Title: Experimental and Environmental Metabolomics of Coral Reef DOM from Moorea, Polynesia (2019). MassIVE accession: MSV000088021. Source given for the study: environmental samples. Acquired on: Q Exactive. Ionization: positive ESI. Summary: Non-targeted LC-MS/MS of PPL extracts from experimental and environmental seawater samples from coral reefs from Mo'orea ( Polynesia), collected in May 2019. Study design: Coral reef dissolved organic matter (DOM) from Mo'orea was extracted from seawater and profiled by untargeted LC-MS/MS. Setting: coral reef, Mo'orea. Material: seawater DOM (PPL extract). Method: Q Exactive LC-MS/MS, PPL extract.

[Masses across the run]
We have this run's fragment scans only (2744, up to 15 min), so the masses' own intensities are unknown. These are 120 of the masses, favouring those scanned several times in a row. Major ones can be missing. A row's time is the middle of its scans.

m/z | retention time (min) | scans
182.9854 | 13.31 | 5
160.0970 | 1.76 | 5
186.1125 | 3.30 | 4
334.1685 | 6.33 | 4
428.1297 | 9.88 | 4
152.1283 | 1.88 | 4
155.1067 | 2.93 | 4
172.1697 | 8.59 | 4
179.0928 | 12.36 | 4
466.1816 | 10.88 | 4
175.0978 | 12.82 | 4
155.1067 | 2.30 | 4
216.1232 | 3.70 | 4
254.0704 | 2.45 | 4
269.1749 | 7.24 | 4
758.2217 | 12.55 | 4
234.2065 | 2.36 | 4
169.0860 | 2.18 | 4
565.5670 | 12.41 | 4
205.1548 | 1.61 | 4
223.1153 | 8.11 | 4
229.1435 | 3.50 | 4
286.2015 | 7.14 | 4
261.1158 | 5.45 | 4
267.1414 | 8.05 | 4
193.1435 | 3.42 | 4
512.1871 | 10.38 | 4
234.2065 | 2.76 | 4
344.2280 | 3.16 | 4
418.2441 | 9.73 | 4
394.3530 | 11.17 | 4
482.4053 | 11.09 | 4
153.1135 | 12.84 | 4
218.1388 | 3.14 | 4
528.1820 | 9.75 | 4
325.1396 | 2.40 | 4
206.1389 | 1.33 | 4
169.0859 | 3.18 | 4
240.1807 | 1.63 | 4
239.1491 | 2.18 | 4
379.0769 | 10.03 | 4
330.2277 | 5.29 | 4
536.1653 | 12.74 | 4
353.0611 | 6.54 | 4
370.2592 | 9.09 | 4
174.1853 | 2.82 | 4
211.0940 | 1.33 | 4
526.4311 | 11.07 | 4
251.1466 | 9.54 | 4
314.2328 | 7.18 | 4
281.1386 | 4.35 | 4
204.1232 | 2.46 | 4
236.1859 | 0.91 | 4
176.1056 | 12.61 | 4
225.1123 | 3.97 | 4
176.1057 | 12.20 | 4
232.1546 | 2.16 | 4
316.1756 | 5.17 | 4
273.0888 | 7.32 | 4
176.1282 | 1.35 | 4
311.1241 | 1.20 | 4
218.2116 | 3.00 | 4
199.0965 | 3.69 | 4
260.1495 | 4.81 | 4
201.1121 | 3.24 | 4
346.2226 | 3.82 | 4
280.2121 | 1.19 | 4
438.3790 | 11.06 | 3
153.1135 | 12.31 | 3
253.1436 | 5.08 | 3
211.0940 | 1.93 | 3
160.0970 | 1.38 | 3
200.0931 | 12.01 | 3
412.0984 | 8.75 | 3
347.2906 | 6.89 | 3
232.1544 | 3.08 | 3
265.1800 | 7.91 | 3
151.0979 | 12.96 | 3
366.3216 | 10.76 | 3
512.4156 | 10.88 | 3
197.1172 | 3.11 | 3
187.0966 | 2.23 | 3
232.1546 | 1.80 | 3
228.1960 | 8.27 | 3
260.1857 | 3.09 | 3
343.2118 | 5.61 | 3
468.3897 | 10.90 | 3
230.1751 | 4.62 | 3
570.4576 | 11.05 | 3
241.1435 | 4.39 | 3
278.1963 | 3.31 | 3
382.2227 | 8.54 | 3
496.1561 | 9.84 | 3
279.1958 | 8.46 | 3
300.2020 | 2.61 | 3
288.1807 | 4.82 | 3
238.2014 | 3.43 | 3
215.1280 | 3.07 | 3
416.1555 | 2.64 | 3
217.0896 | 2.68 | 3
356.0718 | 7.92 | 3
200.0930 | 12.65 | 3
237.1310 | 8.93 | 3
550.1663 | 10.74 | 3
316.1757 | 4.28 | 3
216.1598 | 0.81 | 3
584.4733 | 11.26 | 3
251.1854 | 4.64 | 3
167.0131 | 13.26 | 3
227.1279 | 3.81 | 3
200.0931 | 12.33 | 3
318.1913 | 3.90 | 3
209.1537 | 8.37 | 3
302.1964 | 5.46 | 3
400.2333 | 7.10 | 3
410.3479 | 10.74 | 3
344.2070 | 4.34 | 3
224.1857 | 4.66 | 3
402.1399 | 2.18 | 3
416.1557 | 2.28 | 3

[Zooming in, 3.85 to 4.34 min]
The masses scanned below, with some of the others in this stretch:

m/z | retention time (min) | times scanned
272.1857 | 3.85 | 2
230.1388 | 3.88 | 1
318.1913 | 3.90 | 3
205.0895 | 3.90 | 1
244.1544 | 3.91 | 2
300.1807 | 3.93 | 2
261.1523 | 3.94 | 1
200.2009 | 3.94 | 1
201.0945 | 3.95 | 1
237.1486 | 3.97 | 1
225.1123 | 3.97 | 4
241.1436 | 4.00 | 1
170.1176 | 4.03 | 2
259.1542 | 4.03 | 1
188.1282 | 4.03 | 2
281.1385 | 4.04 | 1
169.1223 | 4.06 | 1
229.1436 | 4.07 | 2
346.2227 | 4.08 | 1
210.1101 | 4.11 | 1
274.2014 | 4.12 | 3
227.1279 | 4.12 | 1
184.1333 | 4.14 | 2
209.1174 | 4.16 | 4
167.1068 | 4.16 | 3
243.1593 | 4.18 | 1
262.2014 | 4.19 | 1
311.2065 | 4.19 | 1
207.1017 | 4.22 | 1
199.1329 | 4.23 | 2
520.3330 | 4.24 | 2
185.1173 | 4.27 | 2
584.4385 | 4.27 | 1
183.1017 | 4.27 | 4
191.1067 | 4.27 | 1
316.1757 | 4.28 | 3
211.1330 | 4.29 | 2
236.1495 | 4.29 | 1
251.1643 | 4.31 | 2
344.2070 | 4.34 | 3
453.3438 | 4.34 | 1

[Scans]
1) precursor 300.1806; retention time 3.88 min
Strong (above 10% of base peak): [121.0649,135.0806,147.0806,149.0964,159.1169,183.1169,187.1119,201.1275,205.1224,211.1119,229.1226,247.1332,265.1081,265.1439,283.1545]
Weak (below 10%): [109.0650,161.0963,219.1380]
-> C15H26NO5+; most likely C15H22O5 as [M+NH4]+. No structure assigned.
Peak formulas, by exact mass: 109.0650 = C7H9O+ (C8H17NO4 lost); 121.0649 = C8H9O+ (C7H17NO4 lost); 147.0806 = C10H11O+; 159.1169 = C12H15+; 161.0963 = C11H13O+; 183.1169 = C14H15+; 187.1119 = C13H15O+; 201.1275 = C14H17O+; 205.1224 = C13H17O2+; 211.1119 = C15H15O+; 219.1380 = C14H19O2+; 229.1226 = C15H17O2+; 247.1332 = C15H19O3+ (2 H2O + NH3 lost); 265.1439 = C15H21O4+ (H2O + NH3 lost); 283.1545 = C15H23O5+ (NH3 lost)

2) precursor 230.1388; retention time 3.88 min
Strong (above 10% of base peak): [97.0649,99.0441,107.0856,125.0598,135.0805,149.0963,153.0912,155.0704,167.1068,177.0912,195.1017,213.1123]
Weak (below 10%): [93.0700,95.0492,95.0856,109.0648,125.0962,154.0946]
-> Composition C11H20NO4+; not identified further.
Peak formulas, by exact mass: 93.0700 = C7H9+ (C4H11NO4 lost); 95.0492 = C6H7O+ (C5H13NO3 lost); 95.0856 = C7H11+ (C4H9NO4 lost); 97.0649 = C6H9O+ (C5H11NO3 lost); 99.0441 = C5H7O2+ (C6H13NO2 lost); 107.0856 = C8H11+ (C3H9NO4 lost); 109.0648 = C7H9O+ (C4H11NO3 lost); 125.0598 = C7H9O2+ (C4H11NO2 lost); 125.0962 = C8H13O+ (C3H7NO3 lost); 153.0912 = C9H13O2+ (C2H7NO2 lost); 155.0704 = C8H11O3+ (C3H9NO lost); 167.1068 = C10H15O2+ (CH5NO2 lost); 177.0912 = C11H13O2+ (2 H2O + NH3 lost); 195.1017 = C11H15O3+ (H2O + NH3 lost); 213.1123 = C11H17O4+ (NH3 lost)

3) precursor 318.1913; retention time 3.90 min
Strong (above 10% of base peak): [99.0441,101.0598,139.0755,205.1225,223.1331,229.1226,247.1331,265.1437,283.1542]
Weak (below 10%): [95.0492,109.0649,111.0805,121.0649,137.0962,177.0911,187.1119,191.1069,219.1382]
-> C15H28NO6+; most likely C15H24O6 as [M+NH4]+. No structure assigned.
Peak formulas, by exact mass: 95.0492 = C6H7O+; 99.0441 = C5H7O2+; 101.0598 = C5H9O2+; 109.0649 = C7H9O+; 111.0805 = C7H11O+; 121.0649 = C8H9O+; 137.0962 = C9H13O+ (C6H15NO5 lost); 139.0755 = C8H11O2+ (C7H17NO4 lost); 187.1119 = C13H15O+; 191.1069 = C12H15O2+; 205.1225 = C13H17O2+; 219.1382 = C14H19O2+; 223.1331 = C13H19O3+; 229.1226 = C15H17O2+; 247.1331 = C15H19O3+; 265.1437 = C15H21O4+ (2 H2O + NH3 lost); 283.1542 = C15H23O5+ (H2O + NH3 lost)

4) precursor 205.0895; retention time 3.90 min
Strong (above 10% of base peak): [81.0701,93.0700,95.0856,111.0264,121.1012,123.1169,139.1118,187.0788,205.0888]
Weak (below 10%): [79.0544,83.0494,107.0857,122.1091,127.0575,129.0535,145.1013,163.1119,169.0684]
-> Composition C9H17O3S+; not identified further.
Peak formulas, by exact mass: 79.0544 = C6H7+; 81.0701 = C6H9+ (C3H8O3S lost); 83.0494 = C5H7O+ (C4H10O2S lost); 93.0700 = C7H9+; 95.0856 = C7H11+ (C2H6O3S lost); 107.0857 = C8H11+; 111.0264 = C6H7S+; 123.1169 = C9H15+ (H2O3S lost); 127.0575 = C7H11S+ (C2H6O3 lost); 139.1118 = C9H15O+ (H2O2S lost); 169.0684 = C9H13OS+ (2 H2O lost); 187.0788 = C9H15O2S+ (H2O lost); 205.0888 = precursor

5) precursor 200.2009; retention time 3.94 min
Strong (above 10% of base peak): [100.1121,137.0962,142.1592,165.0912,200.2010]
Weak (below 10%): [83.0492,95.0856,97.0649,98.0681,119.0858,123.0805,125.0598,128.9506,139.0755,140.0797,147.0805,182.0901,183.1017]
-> C12H26NO+; most likely C12H25NO as [M+H]+. No structure assigned.
Candidates for C12H25NO [M+H]+, with the chance of each: 0.11 4-(dibutylamino)butan-2-one, CCCCN(CCCC)CCC(C)=O; 0.89 none of these
Peak formulas, by exact mass: 95.0856 = C7H11+; 100.1121 = C6H14N+ (C6H12O lost); 142.1592 = C9H20N+ (C3H6O lost); 200.2010 = precursor

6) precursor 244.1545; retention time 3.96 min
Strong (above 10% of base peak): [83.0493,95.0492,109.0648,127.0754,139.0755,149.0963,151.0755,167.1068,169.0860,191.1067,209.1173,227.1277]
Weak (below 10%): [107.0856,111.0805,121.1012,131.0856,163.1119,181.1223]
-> Composition C12H22NO4+; not identified further.
Peak formulas, by exact mass: 83.0493 = C5H7O+ (C7H15NO3 lost); 95.0492 = C6H7O+ (C6H15NO3 lost); 107.0856 = C8H11+ (C4H11NO4 lost); 109.0648 = C7H9O+ (C5H13NO3 lost); 111.0805 = C7H11O+ (C5H11NO3 lost); 127.0754 = C7H11O2+ (C5H11NO2 lost); 131.0856 = C10H11+; 139.0755 = C8H11O2+ (C4H11NO2 lost); 151.0755 = C9H11O2+; 163.1119 = C11H15O+; 167.1068 = C10H15O2+ (C2H7NO2 lost); 169.0860 = C9H13O3+ (C3H9NO lost); 181.1223 = C11H17O2+ (CH5NO2 lost); 191.1067 = C12H15O2+ (2 H2O + NH3 lost); 209.1173 = C12H17O3+ (H2O + NH3 lost); 227.1277 = C12H19O4+ (NH3 lost)

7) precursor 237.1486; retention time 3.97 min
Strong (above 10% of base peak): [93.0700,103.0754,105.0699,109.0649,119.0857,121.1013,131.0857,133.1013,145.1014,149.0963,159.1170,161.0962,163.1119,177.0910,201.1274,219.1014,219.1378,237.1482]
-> C14H21O3+; most likely C14H20O3 as [M+H]+. No structure assigned.
Peak formulas, by exact mass: 93.0700 = C7H9+ (C7H12O3 lost); 103.0754 = C5H11O2+ (C9H10O lost); 105.0699 = C8H9+ (C6H12O3 lost); 109.0649 = C7H9O+ (C7H12O2 lost); 119.0857 = C9H11+ (C5H10O3 lost); 131.0857 = C10H11+ (C4H10O3 lost); 145.1014 = C11H13+ (C3H8O3 lost); 159.1170 = C12H15+ (C2H6O3 lost); 161.0962 = C11H13O+ (C3H8O2 lost); 163.1119 = C11H15O+ (C3H6O2 lost); 177.0910 = C11H13O2+ (C3H8O lost); 201.1274 = C14H17O+ (2 H2O lost); 219.1378 = C14H19O2+ (H2O lost); 237.1482 = precursor

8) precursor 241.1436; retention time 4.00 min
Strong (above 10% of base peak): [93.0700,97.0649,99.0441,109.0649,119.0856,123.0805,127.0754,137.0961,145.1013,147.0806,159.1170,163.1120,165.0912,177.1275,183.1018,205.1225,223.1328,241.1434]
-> Composition C13H21O4+; not identified further.
Peak formulas, by exact mass: 93.0700 = C7H9+ (C6H12O4 lost); 97.0649 = C6H9O+ (C7H12O3 lost); 99.0441 = C5H7O2+ (C8H14O2 lost); 109.0649 = C7H9O+ (C6H12O3 lost); 119.0856 = C9H11+ (C4H10O4 lost); 127.0754 = C7H11O2+ (C6H10O2 lost); 137.0961 = C9H13O+ (C4H8O3 lost); 145.1013 = C11H13+; 147.0806 = C10H11O+; 159.1170 = C12H15+; 163.1120 = C11H15O+ (C2H6O3 lost); 165.0912 = C10H13O2+ (C3H8O2 lost); 177.1275 = C12H17O+ (CH2O2 + H2O lost); 183.1018 = C10H15O3+ (C3H6O lost); 205.1225 = C13H17O2+ (2 H2O lost); 223.1328 = C13H19O3+ (H2O lost); 241.1434 = precursor

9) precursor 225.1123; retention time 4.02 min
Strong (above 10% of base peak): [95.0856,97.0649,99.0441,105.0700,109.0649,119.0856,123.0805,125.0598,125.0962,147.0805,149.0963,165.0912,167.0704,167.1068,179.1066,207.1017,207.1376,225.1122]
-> Composition C12H17O4+; not identified further.
Peak formulas, by exact mass: 95.0856 = C7H11+ (C5H6O4 lost); 97.0649 = C6H9O+ (C6H8O3 lost); 99.0441 = C5H7O2+ (C7H10O2 lost); 105.0700 = C8H9+ (C4H8O4 lost); 109.0649 = C7H9O+ (C5H8O3 lost); 119.0856 = C9H11+ (C3H6O4 lost); 125.0598 = C7H9O2+ (C5H8O2 lost); 125.0962 = C8H13O+ (C4H4O3 lost); 147.0805 = C10H11O+ (C2H6O3 lost); 165.0912 = C10H13O2+ (C2H4O2 lost); 167.0704 = C9H11O3+ (C3H6O lost); 167.1068 = C10H15O2+ (C2H2O2 lost); 179.1066 = C11H15O2+ (CH2O2 lost); 207.1017 = C12H15O3+ (H2O lost); 225.1122 = precursor

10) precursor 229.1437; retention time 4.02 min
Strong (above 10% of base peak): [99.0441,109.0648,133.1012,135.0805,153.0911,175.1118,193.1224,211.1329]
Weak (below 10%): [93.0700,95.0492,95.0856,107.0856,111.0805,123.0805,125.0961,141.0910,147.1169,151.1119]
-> Level 3: related to the [M+H]+ ion of Alyxialactone, CC1C(O)CC2C(CO)C(=O)OCC12, with +C2H4 (+28.0313 Da). So [M+H]+ of C12H20O4. The link is tentative.
Peak formulas, by exact mass: 93.0700 = C7H9+ (C5H12O4 lost); 95.0856 = C7H11+ (C5H10O4 lost); 107.0856 = C8H11+ (C4H10O4 lost); 109.0648 = C7H9O+ (C5H12O3 lost); 111.0805 = C7H11O+ (C5H10O3 lost); 125.0961 = C8H13O+ (C4H8O3 lost); 147.1169 = C11H15+; 151.1119 = C10H15O+ (C2H6O3 lost); 153.0911 = C9H13O2+ (C3H8O2 lost); 175.1118 = C12H15O+ (3 H2O lost); 193.1224 = C12H17O2+ (2 H2O lost); 211.1329 = C12H19O3+ (H2O lost)

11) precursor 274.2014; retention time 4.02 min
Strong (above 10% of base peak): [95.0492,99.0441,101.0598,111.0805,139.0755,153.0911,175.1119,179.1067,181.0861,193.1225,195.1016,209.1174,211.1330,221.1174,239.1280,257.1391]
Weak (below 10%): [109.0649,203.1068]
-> Composition C14H28NO4+; not identified further. Much of the strong signal is not assigned to this ion.

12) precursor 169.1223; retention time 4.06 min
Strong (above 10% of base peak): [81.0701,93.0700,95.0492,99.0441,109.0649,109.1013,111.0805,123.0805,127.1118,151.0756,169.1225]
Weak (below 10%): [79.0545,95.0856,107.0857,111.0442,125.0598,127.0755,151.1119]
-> C10H17O2+; most likely C10H16O2 as [M+H]+. No structure assigned.
Peak formulas, by exact mass: 79.0545 = C6H7+ (C4H10O2 lost); 81.0701 = C6H9+ (C4H8O2 lost); 93.0700 = C7H9+ (C3H8O2 lost); 95.0492 = C6H7O+ (C4H10O lost); 95.0856 = C7H11+ (C3H6O2 lost); 99.0441 = C5H7O2+ (C5H10 lost); 107.0857 = C8H11+ (C2H6O2 lost); 109.0649 = C7H9O+ (C3H8O lost); 109.1013 = C8H13+ (C2H4O2 lost); 111.0442 = C6H7O2+ (C4H10 lost); 111.0805 = C7H11O+ (C3H6O lost); 125.0598 = C7H9O2+ (C3H8 lost); 127.0755 = C7H11O2+ (C3H6 lost); 127.1118 = C8H15O+ (C2H2O lost); 151.1119 = C10H15O+ (H2O lost); 169.1225 = precursor

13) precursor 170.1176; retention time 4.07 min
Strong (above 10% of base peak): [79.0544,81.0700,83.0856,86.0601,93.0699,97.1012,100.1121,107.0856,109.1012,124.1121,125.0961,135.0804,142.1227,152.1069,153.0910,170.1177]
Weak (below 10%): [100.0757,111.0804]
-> Composition C9H16NO2+; not identified further.
Peak formulas, by exact mass: 79.0544 = C6H7+ (C3H9NO2 lost); 81.0700 = C6H9+ (C3H7NO2 lost); 83.0856 = C6H11+ (C3H5NO2 lost); 86.0601 = C4H8NO+ (C5H8O lost); 93.0699 = C7H9+ (C2H7NO2 lost); 97.1012 = C7H13+ (C2H3NO2 lost); 100.0757 = C5H10NO+ (C4H6O lost); 100.1121 = C6H14N+ (C3H2O2 lost); 107.0856 = C8H11+ (CH5NO2 lost); 109.1012 = C8H13+ (CH3NO2 lost); 111.0804 = C7H11O+ (C2H5NO lost); 124.1121 = C8H14N+ (CH2O2 lost); 125.0961 = C8H13O+ (CH3NO lost); 142.1227 = C8H16NO+ (CO lost); 152.1069 = C9H14NO+ (H2O lost); 153.0910 = C9H13O2+ (NH3 lost); 170.1177 = precursor

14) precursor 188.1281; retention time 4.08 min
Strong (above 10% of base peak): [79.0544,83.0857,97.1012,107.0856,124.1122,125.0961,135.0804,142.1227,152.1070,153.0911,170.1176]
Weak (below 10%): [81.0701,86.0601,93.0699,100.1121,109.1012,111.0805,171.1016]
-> Tentatively 9-amino-9-oxononanoic acid, NC(=O)CCCCCCCC(=O)O (C9H17NO3, [M+H]+). Class: Fatty Acyls.
Candidates for C9H17NO3 [M+H]+, with the chance of each: 0.53 9-amino-9-oxononanoic acid, NC(=O)CCCCCCCC(=O)O; 0.07 8-amino-7-oxononanoic acid, CC(N)C(=O)CCCCCC(=O)O; 0.05 8-amino-2-methyl-8-oxooctanoic acid, CC(CCCCCC(N)=O)C(=O)O; 0.35 none of these
Peak formulas, by exact mass: 79.0544 = C6H7+; 83.0857 = C6H11+ (C3H7NO3 lost); 93.0699 = C7H9+; 97.1012 = C7H13+ (C2H5NO3 lost); 107.0856 = C8H11+; 109.1012 = C8H13+ (CH5NO3 lost); 111.0805 = C7H11O+ (C2H7NO2 lost); 124.1122 = C8H14N+ (CH2O2 + H2O lost); 125.0961 = C8H13O+ (CH5NO2 lost); 142.1227 = C8H16NO+ (CH2O2 lost); 152.1070 = C9H14NO+ (2 H2O lost); 153.0911 = C9H13O2+ (H2O + NH3 lost); 170.1176 = C9H16NO2+ (H2O lost); 171.1016 = C9H15O3+ (NH3 lost)

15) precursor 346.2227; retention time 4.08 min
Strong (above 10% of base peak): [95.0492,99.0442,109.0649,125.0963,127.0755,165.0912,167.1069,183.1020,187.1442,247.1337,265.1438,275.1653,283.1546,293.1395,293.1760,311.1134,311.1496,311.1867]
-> C17H32NO6+; most likely C17H28O6 as [M+NH4]+. No structure assigned.
Peak formulas, by exact mass: 95.0492 = C6H7O+; 99.0442 = C5H7O2+; 109.0649 = C7H9O+; 125.0963 = C8H13O+; 127.0755 = C7H11O2+; 165.0912 = C10H13O2+; 167.1069 = C10H15O2+ (C7H17NO4 lost); 183.1020 = C10H15O3+ (C7H17NO3 lost); 247.1337 = C15H19O3+; 265.1438 = C15H21O4+; 275.1653 = C17H23O3+; 283.1546 = C15H23O5+; 293.1760 = C17H25O4+ (2 H2O + NH3 lost)

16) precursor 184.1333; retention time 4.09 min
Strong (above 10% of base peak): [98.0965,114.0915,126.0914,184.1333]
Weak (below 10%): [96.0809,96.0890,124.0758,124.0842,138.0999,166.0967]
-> C10H18NO2+; most likely C10H17NO2 as [M+H]+. No structure assigned.
Candidates for C10H17NO2 [M+H]+, with the chance of each: 0.32 1-(3-oxobutyl)azepan-2-one, CC(=O)CCN1CCCCCC1=O; 0.68 none of these
Peak formulas, by exact mass: 98.0965 = C6H12N+ (C4H6O2 lost); 114.0915 = C6H12NO+ (C4H6O lost); 126.0914 = C7H12NO+ (C3H6O lost); 184.1333 = precursor

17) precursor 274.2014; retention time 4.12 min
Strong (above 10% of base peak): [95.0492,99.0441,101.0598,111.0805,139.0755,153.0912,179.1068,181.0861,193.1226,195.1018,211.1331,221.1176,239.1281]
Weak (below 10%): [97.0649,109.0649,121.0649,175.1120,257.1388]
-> Composition C14H28NO4+; not identified further. Much of the strong signal is not assigned to this ion.

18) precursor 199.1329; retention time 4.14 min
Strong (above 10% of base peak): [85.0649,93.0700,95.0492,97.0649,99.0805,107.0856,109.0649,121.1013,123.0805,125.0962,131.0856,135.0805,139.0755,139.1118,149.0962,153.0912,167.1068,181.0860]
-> C11H19O3+; most likely C11H18O3 as [M+H]+. No structure assigned.
Peak formulas, by exact mass: 85.0649 = C5H9O+ (C6H10O2 lost); 93.0700 = C7H9+ (C4H10O3 lost); 95.0492 = C6H7O+ (C5H12O2 lost); 97.0649 = C6H9O+ (C5H10O2 lost); 99.0805 = C6H11O+ (C5H8O2 lost); 107.0856 = C8H11+ (C3H8O3 lost); 109.0649 = C7H9O+ (C4H10O2 lost); 125.0962 = C8H13O+ (C3H6O2 lost); 131.0856 = C10H11+; 139.0755 = C8H11O2+ (C3H8O lost); 139.1118 = C9H15O+ (C2H4O2 lost); 153.0912 = C9H13O2+ (C2H6O lost); 167.1068 = C10H15O2+ (CH4O lost)

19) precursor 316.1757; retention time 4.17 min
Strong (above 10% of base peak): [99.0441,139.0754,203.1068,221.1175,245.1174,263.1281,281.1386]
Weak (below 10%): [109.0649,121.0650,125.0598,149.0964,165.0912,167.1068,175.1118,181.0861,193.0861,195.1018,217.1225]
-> C15H26NO6+; most likely C15H22O6 as [M+NH4]+. No structure assigned.
Peak formulas, by exact mass: 99.0441 = C5H7O2+; 109.0649 = C7H9O+; 121.0650 = C8H9O+ (C7H17NO5 lost); 125.0598 = C7H9O2+ (C8H17NO4 lost); 139.0754 = C8H11O2+ (C7H15NO4 lost); 165.0912 = C10H13O2+ (C5H13NO4 lost); 167.1068 = C10H15O2+ (C5H11NO4 lost); 175.1118 = C12H15O+; 181.0861 = C10H13O3+ (C5H13NO3 lost); 195.1018 = C11H15O3+ (C4H11NO3 lost); 203.1068 = C13H15O2+; 217.1225 = C14H17O2+; 221.1175 = C13H17O3+; 245.1174 = C15H17O3+; 263.1281 = C15H19O4+ (2 H2O + NH3 lost); 281.1386 = C15H21O5+ (H2O + NH3 lost)

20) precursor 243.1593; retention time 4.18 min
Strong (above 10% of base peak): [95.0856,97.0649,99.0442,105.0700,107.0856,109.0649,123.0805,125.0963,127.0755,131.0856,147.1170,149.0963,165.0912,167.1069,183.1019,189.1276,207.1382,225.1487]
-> C13H23O4+; most likely C13H22O4 as [M+H]+. No structure assigned.
Peak formulas, by exact mass: 95.0856 = C7H11+ (C6H12O4 lost); 97.0649 = C6H9O+ (C7H14O3 lost); 99.0442 = C5H7O2+ (C8H16O2 lost); 105.0700 = C8H9+; 107.0856 = C8H11+ (C5H12O4 lost); 109.0649 = C7H9O+ (C6H14O3 lost); 125.0963 = C8H13O+ (C5H10O3 lost); 127.0755 = C7H11O2+ (C6H12O2 lost); 131.0856 = C10H11+; 147.1170 = C11H15+; 165.0912 = C10H13O2+; 167.1069 = C10H15O2+ (C3H8O2 lost); 183.1019 = C10H15O3+ (C3H8O lost); 189.1276 = C13H17O+ (3 H2O lost); 207.1382 = C13H19O2+ (2 H2O lost); 225.1487 = C13H21O3+ (H2O lost)

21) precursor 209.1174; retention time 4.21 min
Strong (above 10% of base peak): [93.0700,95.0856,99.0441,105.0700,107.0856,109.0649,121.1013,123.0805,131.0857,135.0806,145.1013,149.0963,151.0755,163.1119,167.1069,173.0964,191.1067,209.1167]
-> Composition C12H17O3+; not identified further.
Peak formulas, by exact mass: 93.0700 = C7H9+ (C5H8O3 lost); 95.0856 = C7H11+ (C5H6O3 lost); 99.0441 = C5H7O2+ (C7H10O lost); 105.0700 = C8H9+ (C4H8O3 lost); 107.0856 = C8H11+ (C4H6O3 lost); 109.0649 = C7H9O+ (C5H8O2 lost); 131.0857 = C10H11+ (C2H6O3 lost); 145.1013 = C11H13+ (CH2O2 + H2O lost); 151.0755 = C9H11O2+ (C3H6O lost); 163.1119 = C11H15O+ (CH2O2 lost); 167.1069 = C10H15O2+ (C2H2O lost); 173.0964 = C12H13O+ (2 H2O lost); 191.1067 = C12H15O2+ (H2O lost); 209.1167 = precursor

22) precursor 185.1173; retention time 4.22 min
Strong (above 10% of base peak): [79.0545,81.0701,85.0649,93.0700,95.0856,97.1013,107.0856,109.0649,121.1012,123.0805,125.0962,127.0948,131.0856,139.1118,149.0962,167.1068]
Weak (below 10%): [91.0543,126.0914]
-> Composition C10H17O3+; not identified further.
Peak formulas, by exact mass: 79.0545 = C6H7+ (C4H10O3 lost); 81.0701 = C6H9+ (C4H8O3 lost); 85.0649 = C5H9O+ (C5H8O2 lost); 91.0543 = C7H7+; 93.0700 = C7H9+ (C3H8O3 lost); 95.0856 = C7H11+ (C3H6O3 lost); 97.1013 = C7H13+ (C3H4O3 lost); 107.0856 = C8H11+ (C2H6O3 lost); 109.0649 = C7H9O+ (C3H8O2 lost); 125.0962 = C8H13O+ (C2H4O2 lost); 131.0856 = C10H11+ (3 H2O lost); 139.1118 = C9H15O+ (CH2O2 lost); 167.1068 = C10H15O2+ (H2O lost)

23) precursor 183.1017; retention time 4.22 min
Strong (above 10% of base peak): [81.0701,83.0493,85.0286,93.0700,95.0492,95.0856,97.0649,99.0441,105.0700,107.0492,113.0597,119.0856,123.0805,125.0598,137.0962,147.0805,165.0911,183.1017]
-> Composition C10H15O3+; not identified further.
Peak formulas, by exact mass: 81.0701 = C6H9+ (C4H6O3 lost); 83.0493 = C5H7O+ (C5H8O2 lost); 85.0286 = C4H5O2+ (C6H10O lost); 93.0700 = C7H9+ (C3H6O3 lost); 95.0492 = C6H7O+ (C4H8O2 lost); 95.0856 = C7H11+ (C3H4O3 lost); 97.0649 = C6H9O+ (C4H6O2 lost); 99.0441 = C5H7O2+ (C5H8O lost); 105.0700 = C8H9+ (C2H6O3 lost); 107.0492 = C7H7O+ (C3H8O2 lost); 113.0597 = C6H9O2+ (C4H6O lost); 119.0856 = C9H11+ (CH2O2 + H2O lost); 125.0598 = C7H9O2+ (C3H6O lost); 137.0962 = C9H13O+ (CH2O2 lost); 147.0805 = C10H11O+ (2 H2O lost); 165.0911 = C10H13O2+ (H2O lost); 183.1017 = precursor

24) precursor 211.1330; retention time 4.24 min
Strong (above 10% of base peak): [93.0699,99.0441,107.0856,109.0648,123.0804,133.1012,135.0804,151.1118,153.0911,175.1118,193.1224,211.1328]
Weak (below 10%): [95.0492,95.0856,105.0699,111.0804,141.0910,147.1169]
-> Composition C12H19O3+; not identified further.
Peak formulas, by exact mass: 93.0699 = C7H9+ (C5H10O3 lost); 95.0492 = C6H7O+ (C6H12O2 lost); 95.0856 = C7H11+ (C5H8O3 lost); 99.0441 = C5H7O2+ (C7H12O lost); 105.0699 = C8H9+ (C4H10O3 lost); 107.0856 = C8H11+ (C4H8O3 lost); 109.0648 = C7H9O+ (C5H10O2 lost); 111.0804 = C7H11O+ (C5H8O2 lost); 141.0910 = C8H13O2+ (C4H6O lost); 147.1169 = C11H15+ (CH2O2 + H2O lost); 151.1118 = C10H15O+ (C2H4O2 lost); 153.0911 = C9H13O2+ (C3H6O lost); 175.1118 = C12H15O+ (2 H2O lost); 193.1224 = C12H17O2+ (H2O lost); 211.1328 = precursor

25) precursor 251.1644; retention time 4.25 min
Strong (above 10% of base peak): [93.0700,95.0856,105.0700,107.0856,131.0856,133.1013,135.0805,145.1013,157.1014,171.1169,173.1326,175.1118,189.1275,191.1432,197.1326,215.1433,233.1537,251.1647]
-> C15H23O3+; most likely C15H22O3 as [M+H]+. No structure assigned.
Peak formulas, by exact mass: 93.0700 = C7H9+ (C8H14O3 lost); 95.0856 = C7H11+ (C8H12O3 lost); 105.0700 = C8H9+ (C7H14O3 lost); 107.0856 = C8H11+ (C7H12O3 lost); 131.0856 = C10H11+ (C5H12O3 lost); 145.1013 = C11H13+ (C4H10O3 lost); 157.1014 = C12H13+; 171.1169 = C13H15+; 173.1326 = C13H17+ (C2H6O3 lost); 175.1118 = C12H15O+ (C3H8O2 lost); 189.1275 = C13H17O+ (C2H6O2 lost); 191.1432 = C13H19O+ (C2H4O2 lost); 197.1326 = C15H17+ (3 H2O lost); 215.1433 = C15H19O+ (2 H2O lost); 233.1537 = C15H21O2+ (H2O lost); 251.1647 = precursor

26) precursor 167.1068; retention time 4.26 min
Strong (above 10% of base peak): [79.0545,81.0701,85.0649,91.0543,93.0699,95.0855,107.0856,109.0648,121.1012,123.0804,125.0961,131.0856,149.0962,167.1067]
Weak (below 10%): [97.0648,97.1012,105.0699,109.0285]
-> Composition C10H15O2+; not identified further.
Peak formulas, by exact mass: 79.0545 = C6H7+ (C4H8O2 lost); 81.0701 = C6H9+ (C4H6O2 lost); 85.0649 = C5H9O+ (C5H6O lost); 91.0543 = C7H7+ (C3H8O2 lost); 93.0699 = C7H9+ (C3H6O2 lost); 95.0855 = C7H11+ (C3H4O2 lost); 97.0648 = C6H9O+ (C4H6O lost); 97.1012 = C7H13+ (C3H2O2 lost); 105.0699 = C8H9+ (C2H6O2 lost); 107.0856 = C8H11+ (C2H4O2 lost); 109.0285 = C6H5O2+ (C4H10 lost); 109.0648 = C7H9O+ (C3H6O lost); 125.0961 = C8H13O+ (C2H2O lost); 131.0856 = C10H11+ (2 H2O lost); 167.1067 = precursor

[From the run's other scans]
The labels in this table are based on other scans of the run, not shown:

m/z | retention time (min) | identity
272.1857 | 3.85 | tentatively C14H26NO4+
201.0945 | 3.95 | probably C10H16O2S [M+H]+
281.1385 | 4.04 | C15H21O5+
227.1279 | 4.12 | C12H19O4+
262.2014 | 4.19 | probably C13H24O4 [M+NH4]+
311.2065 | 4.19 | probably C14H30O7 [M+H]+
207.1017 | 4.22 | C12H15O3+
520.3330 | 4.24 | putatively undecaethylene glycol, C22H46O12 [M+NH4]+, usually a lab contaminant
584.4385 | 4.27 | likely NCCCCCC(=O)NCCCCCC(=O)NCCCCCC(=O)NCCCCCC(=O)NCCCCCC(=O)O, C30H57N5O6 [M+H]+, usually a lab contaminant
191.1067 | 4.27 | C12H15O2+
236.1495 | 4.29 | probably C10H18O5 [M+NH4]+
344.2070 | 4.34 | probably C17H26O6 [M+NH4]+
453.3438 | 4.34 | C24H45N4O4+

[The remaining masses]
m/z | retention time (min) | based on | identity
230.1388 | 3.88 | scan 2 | C11H20NO4+
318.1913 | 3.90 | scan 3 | probably C15H24O6 [M+NH4]+
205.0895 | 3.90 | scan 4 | C9H17O3S+
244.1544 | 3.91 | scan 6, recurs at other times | C12H22NO4+ (perhaps background, or a peak's tail)
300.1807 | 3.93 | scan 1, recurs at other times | probably C15H22O5 [M+NH4]+ (perhaps background, or a peak's tail)
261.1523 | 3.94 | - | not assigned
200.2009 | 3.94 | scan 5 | probably C12H25NO [M+H]+
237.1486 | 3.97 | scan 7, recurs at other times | probably C14H20O3 [M+H]+ (perhaps background, or a peak's tail)
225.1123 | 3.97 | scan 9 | C12H17O4+
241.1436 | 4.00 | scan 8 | C13H21O4+
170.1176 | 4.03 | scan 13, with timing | probably [M+H-H2O]+ of the molecule that gives 188.1282 (tentatively 9-amino-9-oxononanoic acid)
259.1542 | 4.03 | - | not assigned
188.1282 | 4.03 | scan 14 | tentatively 9-amino-9-oxononanoic acid, C9H17NO3 [M+H]+
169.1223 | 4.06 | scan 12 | probably C10H16O2 [M+H]+
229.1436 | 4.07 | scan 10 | probably C12H20O4 [M+H]+
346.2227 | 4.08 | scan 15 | probably C17H28O6 [M+NH4]+
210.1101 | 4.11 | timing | probably [M+Na]+ of the molecule that gives 188.1282 (tentatively 9-amino-9-oxononanoic acid)
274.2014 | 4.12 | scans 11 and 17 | probably C14H28NO4+ (the spectrum may be mixed)
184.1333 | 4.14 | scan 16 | probably C10H17NO2 [M+H]+
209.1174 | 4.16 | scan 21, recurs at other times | C12H17O3+ (perhaps background, or a peak's tail)
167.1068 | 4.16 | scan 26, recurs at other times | C10H15O2+ (perhaps background, or a peak's tail)
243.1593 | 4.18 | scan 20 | probably C13H22O4 [M+H]+
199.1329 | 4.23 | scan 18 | probably C11H18O3 [M+H]+
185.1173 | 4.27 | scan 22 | C10H17O3+
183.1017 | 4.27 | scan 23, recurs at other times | C10H15O3+ (perhaps background, or a peak's tail)
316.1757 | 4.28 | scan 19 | probably C15H22O6 [M+NH4]+
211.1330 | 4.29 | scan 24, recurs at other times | C12H19O3+ (perhaps background, or a peak's tail)
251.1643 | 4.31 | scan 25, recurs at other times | probably C15H22O3 [M+H]+ (perhaps background, or a peak's tail)

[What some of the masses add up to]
- At 4.03 min, 3 masses probably come from one molecule, tentatively 9-amino-9-oxononanoic acid (C9H17NO3): 188.1282 [M+H]+, 210.1101 [M+Na]+ and 170.1176 [M+H-H2O]+.